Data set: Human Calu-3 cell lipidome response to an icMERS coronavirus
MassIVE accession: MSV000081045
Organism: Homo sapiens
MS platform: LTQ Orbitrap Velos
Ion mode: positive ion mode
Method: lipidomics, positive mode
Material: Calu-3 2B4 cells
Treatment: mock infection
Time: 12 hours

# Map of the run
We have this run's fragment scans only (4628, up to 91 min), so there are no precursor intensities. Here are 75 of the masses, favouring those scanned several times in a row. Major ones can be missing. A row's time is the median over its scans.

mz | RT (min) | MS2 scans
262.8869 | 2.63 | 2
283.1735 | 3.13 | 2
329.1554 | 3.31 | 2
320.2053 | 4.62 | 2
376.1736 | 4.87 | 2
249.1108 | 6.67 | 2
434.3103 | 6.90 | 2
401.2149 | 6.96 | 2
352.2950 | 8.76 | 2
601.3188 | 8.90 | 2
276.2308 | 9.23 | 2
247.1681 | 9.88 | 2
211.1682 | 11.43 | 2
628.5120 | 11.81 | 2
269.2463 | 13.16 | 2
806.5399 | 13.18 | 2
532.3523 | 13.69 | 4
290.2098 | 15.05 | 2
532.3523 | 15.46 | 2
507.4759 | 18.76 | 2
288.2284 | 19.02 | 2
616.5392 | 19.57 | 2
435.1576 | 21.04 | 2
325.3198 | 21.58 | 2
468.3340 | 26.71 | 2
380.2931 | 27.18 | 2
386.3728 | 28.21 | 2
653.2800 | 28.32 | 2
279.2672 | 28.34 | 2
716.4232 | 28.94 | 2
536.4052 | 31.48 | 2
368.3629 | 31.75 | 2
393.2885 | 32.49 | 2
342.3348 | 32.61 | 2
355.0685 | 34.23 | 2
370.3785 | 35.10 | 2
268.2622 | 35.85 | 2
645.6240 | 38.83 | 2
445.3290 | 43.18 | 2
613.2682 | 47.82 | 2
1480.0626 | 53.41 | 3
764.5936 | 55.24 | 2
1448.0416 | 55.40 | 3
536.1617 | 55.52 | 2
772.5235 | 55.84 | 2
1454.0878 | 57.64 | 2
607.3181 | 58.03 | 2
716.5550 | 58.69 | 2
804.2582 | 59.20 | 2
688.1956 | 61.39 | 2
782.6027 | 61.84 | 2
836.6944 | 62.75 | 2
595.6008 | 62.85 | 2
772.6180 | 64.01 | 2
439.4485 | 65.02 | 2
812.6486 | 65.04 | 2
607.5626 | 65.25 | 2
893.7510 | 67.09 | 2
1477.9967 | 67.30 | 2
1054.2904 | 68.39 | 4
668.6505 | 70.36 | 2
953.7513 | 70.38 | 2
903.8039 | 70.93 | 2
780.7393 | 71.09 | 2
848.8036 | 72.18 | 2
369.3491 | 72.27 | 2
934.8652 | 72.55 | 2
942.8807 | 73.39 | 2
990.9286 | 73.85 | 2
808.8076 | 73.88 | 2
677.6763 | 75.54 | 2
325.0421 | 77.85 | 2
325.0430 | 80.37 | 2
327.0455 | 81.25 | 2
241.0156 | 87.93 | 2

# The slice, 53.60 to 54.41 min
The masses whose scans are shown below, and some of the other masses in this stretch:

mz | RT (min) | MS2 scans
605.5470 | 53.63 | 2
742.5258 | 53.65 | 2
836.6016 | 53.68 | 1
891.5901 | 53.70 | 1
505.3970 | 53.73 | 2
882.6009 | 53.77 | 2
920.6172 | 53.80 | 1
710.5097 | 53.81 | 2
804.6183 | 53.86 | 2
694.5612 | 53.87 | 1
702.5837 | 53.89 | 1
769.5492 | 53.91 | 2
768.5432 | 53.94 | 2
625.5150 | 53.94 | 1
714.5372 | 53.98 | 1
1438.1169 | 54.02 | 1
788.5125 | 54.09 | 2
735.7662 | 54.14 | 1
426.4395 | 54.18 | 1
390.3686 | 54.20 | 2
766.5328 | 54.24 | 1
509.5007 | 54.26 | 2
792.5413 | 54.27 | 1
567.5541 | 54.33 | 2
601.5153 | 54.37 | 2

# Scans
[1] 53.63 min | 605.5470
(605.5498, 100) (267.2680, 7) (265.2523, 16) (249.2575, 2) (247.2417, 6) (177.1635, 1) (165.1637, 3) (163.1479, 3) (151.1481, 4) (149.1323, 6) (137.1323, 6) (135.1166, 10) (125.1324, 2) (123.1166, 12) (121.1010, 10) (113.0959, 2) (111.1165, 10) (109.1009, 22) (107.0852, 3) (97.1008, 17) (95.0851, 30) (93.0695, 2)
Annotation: The ion is C39H73O4+. Confidence 1.00. Class: Glycerolipids.
Peak formulas, by exact mass: m/z 93.0695 C7H9+ | m/z 95.0851 C7H11+ | m/z 97.1008 C7H13+ | m/z 107.0852 C8H11+ | m/z 109.1009 C8H13+ | m/z 111.1165 C8H15+ | m/z 113.0959 C7H13O+ | m/z 121.1010 C9H13+ | m/z 123.1166 C9H15+ | m/z 125.1324 C9H17+ | m/z 135.1166 C10H15+ | m/z 137.1323 C10H17+ | m/z 149.1323 C11H17+ | m/z 151.1481 C11H19+ | m/z 163.1479 C12H19+ | m/z 165.1637 C12H21+ | m/z 177.1635 C13H21+ | m/z 247.2417 C18H31+ | m/z 249.2575 C18H33+ | m/z 265.2523 C18H33O+ | m/z 267.2680 C18H35O+ | m/z 605.5498 C39H73O4+ precursor

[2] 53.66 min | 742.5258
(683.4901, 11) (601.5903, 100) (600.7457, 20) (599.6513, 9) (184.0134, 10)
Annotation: Tentative composition C41H75NO8P+. The selected precursor is its M+2 isotope peak.

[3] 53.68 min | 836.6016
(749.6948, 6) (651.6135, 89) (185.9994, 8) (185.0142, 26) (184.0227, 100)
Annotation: Tentative composition C48H85NO8P+. The selected precursor is its M+2 isotope peak. Confidence 0.55.

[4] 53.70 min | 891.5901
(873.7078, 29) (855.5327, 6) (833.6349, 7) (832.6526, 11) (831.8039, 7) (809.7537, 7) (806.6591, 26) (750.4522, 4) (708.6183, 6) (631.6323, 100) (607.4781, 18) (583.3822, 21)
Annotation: A weak lead: PI 38:2, C47H87O13P, [M+H]+. This ion alone may not settle the call. Confidence 0.57.
Peak formulas, by exact mass: m/z 583.3822 C32H55O9+ | m/z 607.4781 C33H67O9+

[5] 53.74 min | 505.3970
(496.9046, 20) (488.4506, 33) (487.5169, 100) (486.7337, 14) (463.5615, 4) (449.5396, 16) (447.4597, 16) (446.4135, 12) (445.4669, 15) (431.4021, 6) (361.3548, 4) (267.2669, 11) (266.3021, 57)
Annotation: Tentative composition C30H53N2O4+. A better scan would help confirm this.

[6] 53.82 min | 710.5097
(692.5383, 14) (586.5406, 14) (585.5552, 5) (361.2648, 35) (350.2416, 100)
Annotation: Tentative composition C40H73NO7P+. A better scan would help confirm this. Much of the strong signal is not assigned to this ion.

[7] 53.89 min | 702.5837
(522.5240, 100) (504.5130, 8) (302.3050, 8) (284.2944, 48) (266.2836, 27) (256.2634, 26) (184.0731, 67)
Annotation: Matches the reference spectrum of HexCer 34:0;O2: C40H79NO8, ion [M+H]+.
Peak formulas, by exact mass: m/z 256.2634 C16H34NO+ | m/z 266.2836 C18H36N+ | m/z 284.2944 C18H38NO+ | m/z 302.3050 C18H40NO2+ | m/z 504.5130 C34H66NO+ | m/z 522.5240 C34H68NO2+

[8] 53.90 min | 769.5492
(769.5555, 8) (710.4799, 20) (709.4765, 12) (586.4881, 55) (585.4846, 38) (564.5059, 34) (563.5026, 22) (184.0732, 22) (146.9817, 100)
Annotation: A weak lead: PE 36:1, C41H80NO8P, [M+Na]+. The selected precursor is its M+1 isotope peak. Confidence 0.67.

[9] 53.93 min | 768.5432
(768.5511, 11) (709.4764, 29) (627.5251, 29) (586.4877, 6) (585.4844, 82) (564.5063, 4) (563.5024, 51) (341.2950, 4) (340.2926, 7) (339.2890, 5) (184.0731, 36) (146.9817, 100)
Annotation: Tentative composition C41H80NNaO8P+. Confidence 0.74.
Peak formulas, by exact mass: m/z 146.9817 C2H5NaO4P+ | m/z 339.2890 C21H39O3+ | m/z 709.4764 C38H71NaO8P+ loss of C3H9N | m/z 768.5511 C41H80NNaO8P+ precursor

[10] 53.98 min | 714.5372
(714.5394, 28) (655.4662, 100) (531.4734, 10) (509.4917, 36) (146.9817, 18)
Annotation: Likely the lipid PC O-30:0 (C38H78NO7P, [M+Na]+). Confidence 0.89.
Peak formulas, by exact mass: m/z 146.9817 C2H5NaO4P+ | m/z 509.4917 C33H65O3+ | m/z 531.4734 C33H64NaO3+ | m/z 655.4662 C35H69NaO7P+ loss of C3H9N | m/z 714.5394 C38H78NNaO7P+ precursor

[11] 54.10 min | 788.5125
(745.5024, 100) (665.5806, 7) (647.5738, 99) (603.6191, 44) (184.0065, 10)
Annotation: Tentative composition C43H76NNaO8P+. A better scan would help confirm this. Much of the strong signal is not assigned to this ion.

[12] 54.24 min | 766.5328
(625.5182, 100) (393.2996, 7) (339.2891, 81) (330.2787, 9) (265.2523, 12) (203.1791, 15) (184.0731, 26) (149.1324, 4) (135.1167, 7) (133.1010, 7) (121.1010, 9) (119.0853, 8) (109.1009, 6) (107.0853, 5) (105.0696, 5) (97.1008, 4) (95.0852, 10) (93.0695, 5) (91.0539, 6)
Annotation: The ion is C43H77NO8P+. Confidence 1.00.
Peak formulas, by exact mass: m/z 91.0539 C7H7+ | m/z 93.0695 C7H9+ | m/z 95.0852 C7H11+ | m/z 97.1008 C7H13+ | m/z 105.0696 C8H9+ | m/z 107.0853 C8H11+ | m/z 109.1009 C8H13+ | m/z 119.0853 C9H11+ | m/z 121.1010 C9H13+ | m/z 133.1010 C10H13+ | m/z 135.1167 C10H15+ | m/z 149.1324 C11H17+ | m/z 184.0731 C5H15NO4P+ | m/z 203.1791 C15H23+ | m/z 265.2523 C18H33O+ | m/z 330.2787 C22H36NO+ | m/z 339.2891 C21H39O3+ | m/z 393.2996 C24H41O4+ | m/z 625.5182 C41H69O4+

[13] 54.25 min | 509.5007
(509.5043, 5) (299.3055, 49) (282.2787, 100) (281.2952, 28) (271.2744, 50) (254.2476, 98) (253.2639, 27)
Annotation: [M+H]+ of C32H64N2O2; probably N-[2-(tetradecanoylamino)ethyl]hexadecanamide, CCCCCCCCCCCCCCCC(=O)NCCNC(=O)CCCCCCCCCCCCC or a near isomer. Confidence 0.79.
Peak formulas, by exact mass: m/z 253.2639 C16H33N2+ | m/z 254.2476 C16H32NO+ | m/z 271.2744 C16H35N2O+ | m/z 281.2952 C18H37N2+ | m/z 282.2787 C18H36NO+ | m/z 299.3055 C18H39N2O+ | m/z 509.5043 C32H65N2O2+ precursor

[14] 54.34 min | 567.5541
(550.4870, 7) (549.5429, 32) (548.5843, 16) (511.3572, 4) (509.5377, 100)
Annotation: Likely inorganic or metal-containing ion. A better scan would help confirm this. Confidence 0.78.

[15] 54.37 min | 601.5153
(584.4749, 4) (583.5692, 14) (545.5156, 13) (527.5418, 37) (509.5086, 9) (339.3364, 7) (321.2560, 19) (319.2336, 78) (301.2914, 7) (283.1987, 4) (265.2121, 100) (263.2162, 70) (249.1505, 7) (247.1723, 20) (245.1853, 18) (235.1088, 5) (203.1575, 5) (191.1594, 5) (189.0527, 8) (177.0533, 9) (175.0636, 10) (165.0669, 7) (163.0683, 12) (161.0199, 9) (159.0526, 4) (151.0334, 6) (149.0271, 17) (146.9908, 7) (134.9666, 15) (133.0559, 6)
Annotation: Tentative composition C39H69O4+. A better scan would help confirm this. Much of the strong signal is not assigned to this ion.

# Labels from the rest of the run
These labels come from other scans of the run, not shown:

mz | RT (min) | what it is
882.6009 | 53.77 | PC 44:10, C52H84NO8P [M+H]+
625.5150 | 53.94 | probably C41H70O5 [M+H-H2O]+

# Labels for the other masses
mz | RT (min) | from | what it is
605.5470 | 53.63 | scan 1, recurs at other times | C39H73O4+ (perhaps background, or a peak's tail)
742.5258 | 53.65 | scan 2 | perhaps an isotope peak of C41H75NO8P+
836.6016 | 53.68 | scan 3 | perhaps an isotope peak of C48H85NO8P+
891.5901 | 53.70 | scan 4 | tentatively PI 38:2, C47H87O13P [M+H]+
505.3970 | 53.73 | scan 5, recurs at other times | tentatively C30H53N2O4+ (perhaps background, or a peak's tail)
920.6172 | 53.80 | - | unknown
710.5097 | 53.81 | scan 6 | tentatively C40H73NO7P+ (the spectrum may be mixed)
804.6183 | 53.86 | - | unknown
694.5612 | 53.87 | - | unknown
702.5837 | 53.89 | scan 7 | putatively HexCer 34:0;O2, C40H79NO8 [M+H]+
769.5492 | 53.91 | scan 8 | perhaps an isotope peak of C41H80NNaO8P+
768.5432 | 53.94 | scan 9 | tentatively C41H80NNaO8P+
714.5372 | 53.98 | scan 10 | likely PC O-30:0, C38H78NO7P [M+Na]+
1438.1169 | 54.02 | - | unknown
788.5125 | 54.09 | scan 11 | tentatively C43H76NNaO8P+ (the spectrum may be mixed)
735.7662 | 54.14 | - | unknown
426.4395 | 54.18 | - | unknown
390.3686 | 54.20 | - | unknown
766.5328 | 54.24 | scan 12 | C43H77NO8P+
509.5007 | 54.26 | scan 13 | likely N-[2-(tetradecanoylamino)ethyl]hexadecanamide or an isomer, C32H64N2O2 [M+H]+, usually a lab contaminant
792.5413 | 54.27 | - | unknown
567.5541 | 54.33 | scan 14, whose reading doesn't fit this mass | unknown
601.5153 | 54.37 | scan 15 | tentatively C39H69O4+ (the spectrum may be mixed)